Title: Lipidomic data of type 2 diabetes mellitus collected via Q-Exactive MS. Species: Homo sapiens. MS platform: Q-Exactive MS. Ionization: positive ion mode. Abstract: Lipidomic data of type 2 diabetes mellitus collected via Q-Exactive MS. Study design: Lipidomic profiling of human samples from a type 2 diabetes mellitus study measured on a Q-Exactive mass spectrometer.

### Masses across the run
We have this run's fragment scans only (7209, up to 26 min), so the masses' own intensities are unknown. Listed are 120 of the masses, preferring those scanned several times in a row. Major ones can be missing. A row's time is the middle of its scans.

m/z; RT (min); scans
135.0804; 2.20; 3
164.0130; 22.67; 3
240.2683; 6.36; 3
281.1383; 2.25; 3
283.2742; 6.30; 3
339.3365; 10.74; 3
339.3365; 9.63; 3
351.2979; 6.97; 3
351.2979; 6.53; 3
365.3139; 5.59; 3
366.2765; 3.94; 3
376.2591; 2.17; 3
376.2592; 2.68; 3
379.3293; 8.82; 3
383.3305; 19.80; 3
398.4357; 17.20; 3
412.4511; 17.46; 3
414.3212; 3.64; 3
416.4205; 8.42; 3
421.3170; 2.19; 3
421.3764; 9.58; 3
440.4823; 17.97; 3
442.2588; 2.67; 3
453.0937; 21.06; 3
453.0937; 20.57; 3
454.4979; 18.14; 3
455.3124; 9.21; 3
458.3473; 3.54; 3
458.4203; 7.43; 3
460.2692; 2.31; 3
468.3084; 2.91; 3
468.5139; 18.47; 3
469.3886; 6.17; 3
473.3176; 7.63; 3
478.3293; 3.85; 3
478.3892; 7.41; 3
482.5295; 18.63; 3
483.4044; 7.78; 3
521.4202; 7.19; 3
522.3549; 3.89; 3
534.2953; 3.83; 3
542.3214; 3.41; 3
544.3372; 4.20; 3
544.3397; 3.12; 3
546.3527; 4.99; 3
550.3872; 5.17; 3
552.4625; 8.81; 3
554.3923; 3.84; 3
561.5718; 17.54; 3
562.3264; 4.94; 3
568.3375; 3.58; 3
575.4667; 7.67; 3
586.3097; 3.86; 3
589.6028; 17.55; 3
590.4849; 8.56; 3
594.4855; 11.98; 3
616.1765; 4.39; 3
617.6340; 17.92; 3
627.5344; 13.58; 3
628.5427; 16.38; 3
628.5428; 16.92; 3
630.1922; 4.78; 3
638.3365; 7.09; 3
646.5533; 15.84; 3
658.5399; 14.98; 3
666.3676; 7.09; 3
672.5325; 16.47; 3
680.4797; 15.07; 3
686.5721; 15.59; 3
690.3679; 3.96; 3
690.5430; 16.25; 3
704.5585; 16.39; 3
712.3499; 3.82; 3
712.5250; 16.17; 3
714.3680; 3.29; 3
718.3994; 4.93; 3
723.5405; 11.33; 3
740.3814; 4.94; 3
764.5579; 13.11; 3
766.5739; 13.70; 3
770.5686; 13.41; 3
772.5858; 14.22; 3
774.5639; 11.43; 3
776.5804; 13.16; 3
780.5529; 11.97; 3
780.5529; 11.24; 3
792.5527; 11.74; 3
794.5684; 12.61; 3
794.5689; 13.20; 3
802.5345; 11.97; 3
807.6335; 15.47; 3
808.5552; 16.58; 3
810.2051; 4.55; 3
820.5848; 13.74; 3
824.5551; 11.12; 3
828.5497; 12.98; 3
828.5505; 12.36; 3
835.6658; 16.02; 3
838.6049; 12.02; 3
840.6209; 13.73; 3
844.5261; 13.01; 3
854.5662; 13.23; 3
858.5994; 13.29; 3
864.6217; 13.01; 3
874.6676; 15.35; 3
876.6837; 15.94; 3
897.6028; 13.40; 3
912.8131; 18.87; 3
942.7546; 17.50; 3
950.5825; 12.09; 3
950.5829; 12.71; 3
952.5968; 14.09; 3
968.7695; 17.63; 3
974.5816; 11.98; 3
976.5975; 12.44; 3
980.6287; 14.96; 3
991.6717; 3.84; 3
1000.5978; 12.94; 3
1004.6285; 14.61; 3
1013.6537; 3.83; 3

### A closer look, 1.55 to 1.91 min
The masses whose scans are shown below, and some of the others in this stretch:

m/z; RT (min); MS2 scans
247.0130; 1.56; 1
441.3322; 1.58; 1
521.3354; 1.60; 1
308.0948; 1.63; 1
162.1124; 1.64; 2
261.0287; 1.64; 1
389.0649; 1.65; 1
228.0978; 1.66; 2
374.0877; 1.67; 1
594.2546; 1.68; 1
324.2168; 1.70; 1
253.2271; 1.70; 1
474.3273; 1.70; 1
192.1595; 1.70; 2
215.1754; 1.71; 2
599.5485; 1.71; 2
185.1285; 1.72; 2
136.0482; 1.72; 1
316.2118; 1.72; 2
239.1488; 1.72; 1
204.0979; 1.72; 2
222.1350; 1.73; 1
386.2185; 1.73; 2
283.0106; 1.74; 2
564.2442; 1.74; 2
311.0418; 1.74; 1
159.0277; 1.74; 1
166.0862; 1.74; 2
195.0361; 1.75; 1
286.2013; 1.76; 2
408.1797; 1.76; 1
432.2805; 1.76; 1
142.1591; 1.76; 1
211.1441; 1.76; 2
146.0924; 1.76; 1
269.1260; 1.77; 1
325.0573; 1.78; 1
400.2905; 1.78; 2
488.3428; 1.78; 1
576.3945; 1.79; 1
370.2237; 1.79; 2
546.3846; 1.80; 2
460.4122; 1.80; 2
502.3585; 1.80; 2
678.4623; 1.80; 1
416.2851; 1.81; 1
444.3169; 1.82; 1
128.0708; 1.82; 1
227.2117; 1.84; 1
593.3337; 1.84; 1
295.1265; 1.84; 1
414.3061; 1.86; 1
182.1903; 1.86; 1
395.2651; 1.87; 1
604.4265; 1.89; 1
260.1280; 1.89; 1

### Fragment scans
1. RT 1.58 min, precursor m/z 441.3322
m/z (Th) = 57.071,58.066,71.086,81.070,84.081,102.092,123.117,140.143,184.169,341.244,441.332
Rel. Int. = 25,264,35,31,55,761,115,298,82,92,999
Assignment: Ion C24H45N2O5+, likely [M+H]+ of C24H44N2O5; structure open.
Structure candidates for C24H44N2O5 [M+H]+, most likely first:
  CC1(C)CC(OC(=O)CCC(=O)OC2CC(C)(C)N(CCO)C(C)(C)C2)CC(C)(C)N1 (in silico) (12%)
  not listed (88%)
Peaks:
  441.332 precursor
  341.244 C18H33N2O4+
  184.169 C11H22NO+
  140.143 C9H18N+
  123.117 C9H15+
  102.092 C5H12NO+
  84.081 C5H10N+
  81.070 C6H9+
  71.086 C5H11+
  58.066 C3H8N+

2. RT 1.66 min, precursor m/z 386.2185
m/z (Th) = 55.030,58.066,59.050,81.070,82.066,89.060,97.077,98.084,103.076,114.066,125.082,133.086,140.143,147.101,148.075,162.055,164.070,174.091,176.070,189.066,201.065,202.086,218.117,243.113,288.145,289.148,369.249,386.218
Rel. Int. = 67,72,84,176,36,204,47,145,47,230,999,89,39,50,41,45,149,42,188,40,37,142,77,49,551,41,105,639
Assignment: [M+H]+ of C20H27N5O3; best candidate, uncertain: O=C1CCc2cc(OCCCCc3nnnn3C3CCC(O)CC3)ccc2N1.
Structure candidates for C20H27N5O3 [M+H]+, most likely first:
  O=C1CCc2cc(OCCCCc3nnnn3C3CCC(O)CC3)ccc2N1 (55%)
  not listed (45%)
Peaks:
  386.218 precursor
  243.113 C14H15N2O2+
  202.086 C12H12NO2+
  189.066 C10H9N2O2+
  176.070 C10H10NO2+
  164.070 C9H10NO2+
  162.055 C9H8NO2+
  148.075 C9H10NO+
  147.101 C7H15O3+
  125.082 C5H9N4+
  114.066 C4H8N3O+
  103.076 C5H11O2+
  97.077 C5H9N2+
  81.070 C6H9+
  59.050 C3H7O+
  58.066 C3H8N+
  55.030 C2H3N2+

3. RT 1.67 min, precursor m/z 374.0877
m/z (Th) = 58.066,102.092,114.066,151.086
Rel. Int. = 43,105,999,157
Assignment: Fragments with one fitting formula: 114.066 C4H8N3O+, 102.092 C5H12NO+. No confident formula. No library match.

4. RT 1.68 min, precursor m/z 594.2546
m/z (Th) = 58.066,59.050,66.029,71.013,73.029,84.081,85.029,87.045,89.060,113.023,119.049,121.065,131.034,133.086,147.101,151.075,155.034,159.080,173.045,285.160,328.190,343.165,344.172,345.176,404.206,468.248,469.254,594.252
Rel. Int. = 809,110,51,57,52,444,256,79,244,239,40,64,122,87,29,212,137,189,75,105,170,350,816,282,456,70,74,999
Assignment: Fragments with one fitting formula: 173.045 C7H9O5+, 155.034 C7H7O4+, 131.034 C5H7O4+, 121.065 C8H9O+, 113.023 C5H5O3+, 89.060 C4H9O2+, 87.045 C4H7O2+, 85.029 C4H5O2+, 84.081 C5H10N+, 73.029 C3H5O2+, 71.013 C3H3O2+. Commonly read as 89.060 (polyethylene glycol unit), 84.081 (lysine or pipecolate immonium), though other structures fit. No confident formula. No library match.

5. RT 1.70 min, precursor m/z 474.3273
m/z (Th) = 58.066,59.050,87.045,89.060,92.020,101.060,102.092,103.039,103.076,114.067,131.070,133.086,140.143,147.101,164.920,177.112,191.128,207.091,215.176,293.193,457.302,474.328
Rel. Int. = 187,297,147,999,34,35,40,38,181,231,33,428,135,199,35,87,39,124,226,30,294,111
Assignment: Ion C21H48NO10+, likely [M+NH4]+ of C21H44O10; structure open. Class: Organooxygen compounds.
Structure candidates for C21H44O10 [M+NH4]+, most likely first:
  CCOCCOCCOCCOCCOCCOCCOCCOCCOCCOC (12%)
  not listed (88%)
Peaks:
  474.328 precursor
  457.302 C21H45O10+ loss of NH3
  177.112 C8H17O4+
  147.101 C7H15O3+
  133.086 C6H13O3+
  103.076 C5H11O2+
  89.060 C4H9O2+
  87.045 C4H7O2+
  59.050 C3H7O+

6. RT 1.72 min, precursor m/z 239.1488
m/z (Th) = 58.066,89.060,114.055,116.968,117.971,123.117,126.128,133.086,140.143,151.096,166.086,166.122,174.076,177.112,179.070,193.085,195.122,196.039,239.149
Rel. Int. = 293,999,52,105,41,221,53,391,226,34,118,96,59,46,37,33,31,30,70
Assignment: Ion C10H23O6+, likely [M+H]+ of C10H22O6; structure open.
Structure candidates for C10H22O6 [M+H]+, most likely first:
  pentaethylene glycol, OCCOCCOCCOCCOCCO (44%)
  not listed (56%)
Peaks:
  239.149 precursor
  133.086 C6H13O3+
  123.117 C9H15+
  89.060 C4H9O2+

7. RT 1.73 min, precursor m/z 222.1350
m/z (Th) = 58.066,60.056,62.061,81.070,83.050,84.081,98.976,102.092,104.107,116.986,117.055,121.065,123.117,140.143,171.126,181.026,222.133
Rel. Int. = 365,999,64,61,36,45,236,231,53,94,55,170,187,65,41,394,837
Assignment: Fragments with one fitting formula: 117.055 C5H9O3+, 104.107 C5H14NO+, 102.092 C5H12NO+. No confident formula. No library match.

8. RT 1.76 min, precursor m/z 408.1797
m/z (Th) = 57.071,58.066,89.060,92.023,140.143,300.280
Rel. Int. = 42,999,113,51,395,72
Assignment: Best structure, with high confidence: Cilostazol, O=C1CCc2cc(OCCCCc3nnnn3C3CCCCC3)ccc2N1 (C20H27N5O2, [M+K]+). Another ion of the same compound would help confirm this.
Peaks:
  140.143 C9H18N+
  58.066 C3H8N+
  57.071 C4H9+

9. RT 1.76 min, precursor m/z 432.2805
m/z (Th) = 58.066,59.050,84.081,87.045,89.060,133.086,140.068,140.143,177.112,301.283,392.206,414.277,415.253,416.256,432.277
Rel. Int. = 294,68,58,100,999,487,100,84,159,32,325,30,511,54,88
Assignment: Composition C18H42NO10+; not identified further.
Peaks:
  432.277 precursor
  177.112 C8H17O4+
  133.086 C6H13O3+
  89.060 C4H9O2+
  87.045 C4H7O2+
  59.050 C3H7O+

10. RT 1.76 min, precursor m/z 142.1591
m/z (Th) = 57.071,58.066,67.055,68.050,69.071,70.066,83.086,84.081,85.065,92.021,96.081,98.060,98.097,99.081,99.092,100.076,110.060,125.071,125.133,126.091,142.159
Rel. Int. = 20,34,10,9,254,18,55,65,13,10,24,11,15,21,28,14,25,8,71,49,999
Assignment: Composition C9H20N+; not identified further.
Peaks:
  142.159 precursor
  125.133 C9H17+ loss of NH3
  98.097 C6H12N+ loss of C3H8
  84.081 C5H10N+ loss of C4H10
  83.086 C6H11+ loss of C3H9N
  70.066 C4H8N+ loss of C5H12
  69.071 C5H9+ loss of C4H11N
  58.066 C3H8N+ loss of C6H12
  57.071 C4H9+ loss of C5H11N

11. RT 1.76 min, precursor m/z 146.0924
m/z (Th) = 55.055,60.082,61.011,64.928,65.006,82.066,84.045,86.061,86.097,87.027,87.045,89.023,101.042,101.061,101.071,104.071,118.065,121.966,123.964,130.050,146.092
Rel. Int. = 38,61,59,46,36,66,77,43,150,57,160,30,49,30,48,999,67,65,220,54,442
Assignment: Composition C5H12N3O2+; not identified further.
Peaks:
  146.092 precursor
  104.071 C4H10NO2+ loss of CH2N2
  101.071 C4H9N2O+ loss of CH3NO
  87.045 C4H7O2+ loss of CH5N3
  86.061 C4H8NO+ loss of CH4N2O
  84.045 C4H6NO+ loss of CH6N2O
  60.082 C3H10N+ loss of C2H2N2O2

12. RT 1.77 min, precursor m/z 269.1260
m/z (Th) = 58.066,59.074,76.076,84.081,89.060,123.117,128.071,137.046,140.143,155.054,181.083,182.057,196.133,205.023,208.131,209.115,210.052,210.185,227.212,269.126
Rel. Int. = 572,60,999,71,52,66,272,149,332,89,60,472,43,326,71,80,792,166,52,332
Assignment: Composition C14H18N2NaO2+; not identified further. Another ion of the same compound would help confirm this.
Peaks:
  269.126 precursor
  210.052 C11H9NNaO2+ loss of C3H9N
  182.057 C10H9NNaO+ loss of C4H9NO
  128.071 C6H10NO2+
  123.117 C9H15+
  84.081 C5H10N+
  76.076 C3H10NO+
  58.066 C3H8N+

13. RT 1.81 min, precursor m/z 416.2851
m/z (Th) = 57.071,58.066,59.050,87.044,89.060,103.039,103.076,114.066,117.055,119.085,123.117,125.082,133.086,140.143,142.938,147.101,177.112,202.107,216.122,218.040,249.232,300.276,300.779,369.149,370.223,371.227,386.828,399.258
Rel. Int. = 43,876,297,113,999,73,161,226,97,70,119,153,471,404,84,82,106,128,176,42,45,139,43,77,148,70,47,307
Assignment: Composition C18H42NO9+; not identified further.
Peaks:
  202.107 C9H16NO4+
  177.112 C8H17O4+
  147.101 C7H15O3+
  133.086 C6H13O3+
  123.117 C9H15+
  119.085 C9H11+
  117.055 C5H9O3+
  103.076 C5H11O2+
  103.039 C4H7O3+
  89.060 C4H9O2+
  87.044 C4H7O2+
  59.050 C3H7O+
  57.071 C4H9+

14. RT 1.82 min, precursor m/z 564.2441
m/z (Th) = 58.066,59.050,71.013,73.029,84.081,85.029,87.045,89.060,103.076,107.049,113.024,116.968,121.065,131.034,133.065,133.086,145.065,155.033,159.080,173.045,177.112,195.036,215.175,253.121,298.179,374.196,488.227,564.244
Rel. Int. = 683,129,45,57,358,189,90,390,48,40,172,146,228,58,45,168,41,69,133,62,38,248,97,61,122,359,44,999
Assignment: Fragments with one fitting formula: 133.086 C6H13O3+, 121.065 C8H9O+, 113.024 C5H5O3+, 107.049 C7H7O+, 103.076 C5H11O2+, 89.060 C4H9O2+, 87.045 C4H7O2+, 85.029 C4H5O2+, 84.081 C5H10N+, 71.013 C3H3O2+. Commonly read as 133.086 (polyethylene glycol unit), 89.060 (polyethylene glycol unit), 84.081 (lysine or pipecolate immonium), though other structures fit. No confident formula. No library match.

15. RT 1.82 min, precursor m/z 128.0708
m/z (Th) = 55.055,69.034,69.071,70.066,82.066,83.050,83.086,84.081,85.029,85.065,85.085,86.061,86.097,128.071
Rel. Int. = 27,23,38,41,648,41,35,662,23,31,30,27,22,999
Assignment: Composition C6H10NO2+; not identified further.
Peaks:
  128.071 precursor
  86.061 C4H8NO+ loss of C2H2O
  85.065 C5H9O+ loss of HNCO
  84.081 C5H10N+ loss of CO2
  83.050 C5H7O+ loss of CH3NO
  82.066 C5H8N+ loss of CH2O2
  70.066 C4H8N+ loss of C2H2O2
  69.071 C5H9+ loss of CHNO2
  55.055 C4H7+ loss of C2H3NO2

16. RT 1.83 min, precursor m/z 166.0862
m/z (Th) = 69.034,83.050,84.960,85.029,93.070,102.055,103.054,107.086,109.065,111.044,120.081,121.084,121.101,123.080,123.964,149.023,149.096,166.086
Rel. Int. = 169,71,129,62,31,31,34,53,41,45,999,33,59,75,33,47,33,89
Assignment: Ion C9H12NO2+, likely [M+H]+ of C9H11NO2; structure open.
Structure candidates for C9H11NO2 [M+H]+, most likely first:
  Phenylalanine, NC(Cc1ccccc1)C(=O)O (19%)
  not listed (81%)
Peaks:
  166.086 precursor
  123.080 C8H11O+ loss of HNCO
  120.081 C8H10N+ loss of CH2O2
  111.044 C6H7O2+ loss of C3H5N
  109.065 C7H9O+ loss of C2H3NO
  107.086 C8H11+ loss of CHNO2
  85.029 C4H5O2+ loss of C5H7N
  83.050 C5H7O+ loss of C4H5NO
  69.034 C4H5O+ loss of C5H7NO

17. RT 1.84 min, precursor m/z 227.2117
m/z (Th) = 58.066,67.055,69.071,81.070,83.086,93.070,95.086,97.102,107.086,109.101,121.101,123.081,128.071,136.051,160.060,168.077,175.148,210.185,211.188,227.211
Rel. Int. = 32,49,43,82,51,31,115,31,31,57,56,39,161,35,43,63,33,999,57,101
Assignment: Composition C13H27N2O+; not identified further.
Peaks:
  227.211 precursor
  210.185 C13H24NO+ loss of NH3
  121.101 C9H13+
  109.101 C8H13+
  95.086 C7H11+
  83.086 C6H11+
  81.070 C6H9+
  69.071 C5H9+
  67.055 C5H7+

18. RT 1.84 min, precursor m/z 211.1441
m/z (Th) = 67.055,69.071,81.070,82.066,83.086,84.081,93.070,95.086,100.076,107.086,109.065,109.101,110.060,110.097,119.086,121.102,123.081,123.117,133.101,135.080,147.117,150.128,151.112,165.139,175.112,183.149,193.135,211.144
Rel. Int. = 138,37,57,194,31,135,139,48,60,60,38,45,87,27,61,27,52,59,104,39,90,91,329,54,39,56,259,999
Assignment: Ion C11H19N2O2+, likely [M+H]+ of C11H18N2O2; structure open.
Structure candidates, most likely first:
  Cyclo(proline-leucine), CC(C)CC1NC(=O)C2CCCN2C1=O as [M+H]+ (15%)
  7-(5-methyl-2-oxoimidazolidin-4-yl)heptanoic acid, CC1NC(=O)NC1CCCCCCC(=O)O as [M+H-H2O]+ (3%)
  not listed (82%)
Peaks:
  211.144 precursor
  193.135 C11H17N2O+ loss of H2O
  183.149 C10H19N2O+ loss of CO
  165.139 C10H17N2+ loss of CH2O2
  151.112 C10H15O+ loss of CH4N2O
  150.128 C10H16N+ loss of CH3NO2
  135.080 C9H11O+ loss of C2H8N2O
  133.101 C10H13+ loss of CH6N2O2
  123.117 C9H15+ loss of C2H4N2O2
  123.081 C8H11O+ loss of C3H8N2O
  121.102 C9H13+ loss of C2H6N2O2
  119.086 C9H11+ loss of C2H8N2O2
  110.097 C7H12N+
  110.060 C6H8NO+
  109.101 C8H13+
  109.065 C7H9O+
  107.086 C8H11+
  100.076 C5H10NO+
  95.086 C7H11+
  93.070 C7H9+
  84.081 C5H10N+
  83.086 C6H11+
  82.066 C5H8N+
  81.070 C6H9+
  69.071 C5H9+
  67.055 C5H7+

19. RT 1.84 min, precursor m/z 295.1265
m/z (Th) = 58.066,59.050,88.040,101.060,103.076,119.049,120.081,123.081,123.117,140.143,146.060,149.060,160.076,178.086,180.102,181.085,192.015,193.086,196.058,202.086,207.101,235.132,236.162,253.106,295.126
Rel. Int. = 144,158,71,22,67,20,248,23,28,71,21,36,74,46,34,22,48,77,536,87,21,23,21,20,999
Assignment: Ion C12H20N2NaO5+, likely [M+Na]+ of C12H20N2O5; structure open. Another ion of the same compound would help confirm this.
Peaks:
  295.126 precursor
  202.086 C12H12NO2+
  196.058 C7H11NNaO4+ loss of C5H9NO
  193.086 C11H13O3+
  181.085 C8H14NaO3+
  180.102 C10H14NO2+
  178.086 C10H12NO2+
  160.076 C10H10NO+
  149.060 C9H9O2+
  140.143 C9H18N+
  123.117 C9H15+
  123.081 C8H11O+
  120.081 C8H10N+
  103.076 C5H11O2+
  101.060 C5H9O2+
  88.040 C3H6NO2+
  59.050 C3H7O+
  58.066 C3H8N+

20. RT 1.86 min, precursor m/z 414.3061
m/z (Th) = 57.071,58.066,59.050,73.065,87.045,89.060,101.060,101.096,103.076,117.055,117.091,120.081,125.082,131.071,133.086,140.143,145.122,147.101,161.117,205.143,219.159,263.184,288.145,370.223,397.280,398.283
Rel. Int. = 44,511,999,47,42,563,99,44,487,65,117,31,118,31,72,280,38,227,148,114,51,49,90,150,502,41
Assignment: Composition C19H44NO8+; not identified further.
Peaks:
  219.159 C11H23O4+
  205.143 C10H21O4+
  161.117 C8H17O3+
  147.101 C7H15O3+
  133.086 C6H13O3+
  117.091 C6H13O2+
  117.055 C5H9O3+
  103.076 C5H11O2+
  101.096 C6H13O+
  101.060 C5H9O2+
  89.060 C4H9O2+
  87.045 C4H7O2+
  73.065 C4H9O+
  59.050 C3H7O+
  57.071 C4H9+

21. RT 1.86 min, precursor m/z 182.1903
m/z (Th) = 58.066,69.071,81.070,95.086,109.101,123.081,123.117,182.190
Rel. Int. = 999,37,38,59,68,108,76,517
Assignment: Ion C12H24N+, likely [M+H]+ of C12H23N; structure open.
Peaks:
  182.190 precursor
  123.117 C9H15+ loss of C3H9N
  109.101 C8H13+ loss of C4H11N
  95.086 C7H11+ loss of C5H13N
  58.066 C3H8N+

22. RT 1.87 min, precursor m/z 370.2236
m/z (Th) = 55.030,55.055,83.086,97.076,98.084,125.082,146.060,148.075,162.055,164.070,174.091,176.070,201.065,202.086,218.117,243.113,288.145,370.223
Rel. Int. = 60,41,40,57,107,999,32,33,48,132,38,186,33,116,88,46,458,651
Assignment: Comes out with scan 8, and together they fit one molecule, C20H27N5O2, as [M+K]+ there and [M+H]+ here. Neutral formula C20H27N5O2 ([M+H]+); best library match Cilostazol, SMILES O=C1CCc2cc(OCCCCc3nnnn3C3CCCCC3)ccc2N1.
Peaks:
  370.223 precursor
  243.113 C14H15N2O2+
  218.117 C13H16NO2+ (piece *CCCCOc1ccc2c(c1)CCC(=O)N2)
  202.086 C12H12NO2+
  176.070 C10H10NO2+ (piece *COc1ccc2c(c1)CCC(=O)N2)
  174.091 C11H12NO+
  164.070 C9H10NO2+ (piece *Oc1ccc2c(c1)CCC(=O)N2)
  162.055 C9H8NO2+ (piece *Oc1ccc2c(c1)CCC(=O)N2)
  148.075 C9H10NO+ (piece *c1ccc2c(c1)CCC(=O)N2)
  146.060 C9H8NO+ (piece *c1ccc2c(c1)CCC(=O)N2)
  125.082 C5H9N4+
  97.076 C5H9N2+
  83.086 C6H11+ (piece *C1CCCCC1)
  55.055 C4H7+
  55.030 C2H3N2+

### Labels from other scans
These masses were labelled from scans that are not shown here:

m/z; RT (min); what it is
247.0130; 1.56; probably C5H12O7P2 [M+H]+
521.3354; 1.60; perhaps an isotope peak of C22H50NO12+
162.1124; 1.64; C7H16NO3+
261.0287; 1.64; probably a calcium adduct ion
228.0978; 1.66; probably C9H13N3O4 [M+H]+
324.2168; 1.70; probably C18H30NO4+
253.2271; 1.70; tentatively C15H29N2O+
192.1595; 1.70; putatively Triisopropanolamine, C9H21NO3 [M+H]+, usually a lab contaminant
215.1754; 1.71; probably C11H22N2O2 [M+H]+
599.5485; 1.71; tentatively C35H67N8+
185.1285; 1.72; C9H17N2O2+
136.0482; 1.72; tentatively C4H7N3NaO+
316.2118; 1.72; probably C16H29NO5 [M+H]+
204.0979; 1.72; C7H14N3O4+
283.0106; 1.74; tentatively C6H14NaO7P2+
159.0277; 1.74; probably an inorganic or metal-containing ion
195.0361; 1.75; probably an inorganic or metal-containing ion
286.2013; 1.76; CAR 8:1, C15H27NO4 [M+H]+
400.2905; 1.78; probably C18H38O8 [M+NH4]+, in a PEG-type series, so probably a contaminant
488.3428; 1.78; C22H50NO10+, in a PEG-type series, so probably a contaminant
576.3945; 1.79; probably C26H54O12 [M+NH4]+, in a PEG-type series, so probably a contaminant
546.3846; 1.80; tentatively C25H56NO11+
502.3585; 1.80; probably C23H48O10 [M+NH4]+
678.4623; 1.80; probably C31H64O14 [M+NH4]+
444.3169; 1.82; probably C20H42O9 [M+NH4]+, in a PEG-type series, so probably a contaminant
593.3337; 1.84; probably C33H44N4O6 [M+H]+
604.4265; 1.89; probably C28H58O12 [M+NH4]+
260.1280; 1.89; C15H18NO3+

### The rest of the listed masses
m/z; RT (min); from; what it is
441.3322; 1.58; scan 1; probably C24H44N2O5 [M+H]+
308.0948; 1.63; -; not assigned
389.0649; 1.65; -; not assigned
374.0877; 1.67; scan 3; not assigned
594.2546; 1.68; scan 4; not assigned
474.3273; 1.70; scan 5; probably C21H44O10 [M+NH4]+
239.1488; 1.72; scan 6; probably C10H22O6 [M+H]+
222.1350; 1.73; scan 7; not assigned
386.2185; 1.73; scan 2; tentatively O=C1CCc2cc(OCCCCc3nnnn3C3CCC(O)CC3)ccc2N1, C20H27N5O3 [M+H]+
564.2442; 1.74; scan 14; not assigned
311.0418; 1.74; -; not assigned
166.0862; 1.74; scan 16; probably C9H11NO2 [M+H]+
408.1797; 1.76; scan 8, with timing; probably [M+K]+ of the molecule that gives 370.2237 (putatively Cilostazol)
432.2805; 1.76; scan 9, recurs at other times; C18H42NO10+ (perhaps background, or a peak's tail)
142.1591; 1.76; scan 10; C9H20N+
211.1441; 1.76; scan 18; probably C11H18N2O2 [M+H]+
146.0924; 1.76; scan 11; C5H12N3O2+
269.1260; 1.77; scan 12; probably C14H18N2NaO2+
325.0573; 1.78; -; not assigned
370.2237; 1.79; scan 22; putatively Cilostazol, C20H27N5O2 [M+H]+
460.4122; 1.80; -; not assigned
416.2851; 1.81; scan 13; C18H42NO9+
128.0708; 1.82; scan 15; C6H10NO2+
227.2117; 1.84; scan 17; C13H27N2O+
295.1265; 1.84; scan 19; probably C12H20N2O5 [M+Na]+
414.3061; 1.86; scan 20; C19H44NO8+
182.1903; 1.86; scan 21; probably C12H23N [M+H]+
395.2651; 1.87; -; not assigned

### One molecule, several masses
- At 1.79 min, 2 masses probably come from one molecule, putatively Cilostazol (C20H27N5O2): 370.2237 [M+H]+ and 408.1797 [M+K]+.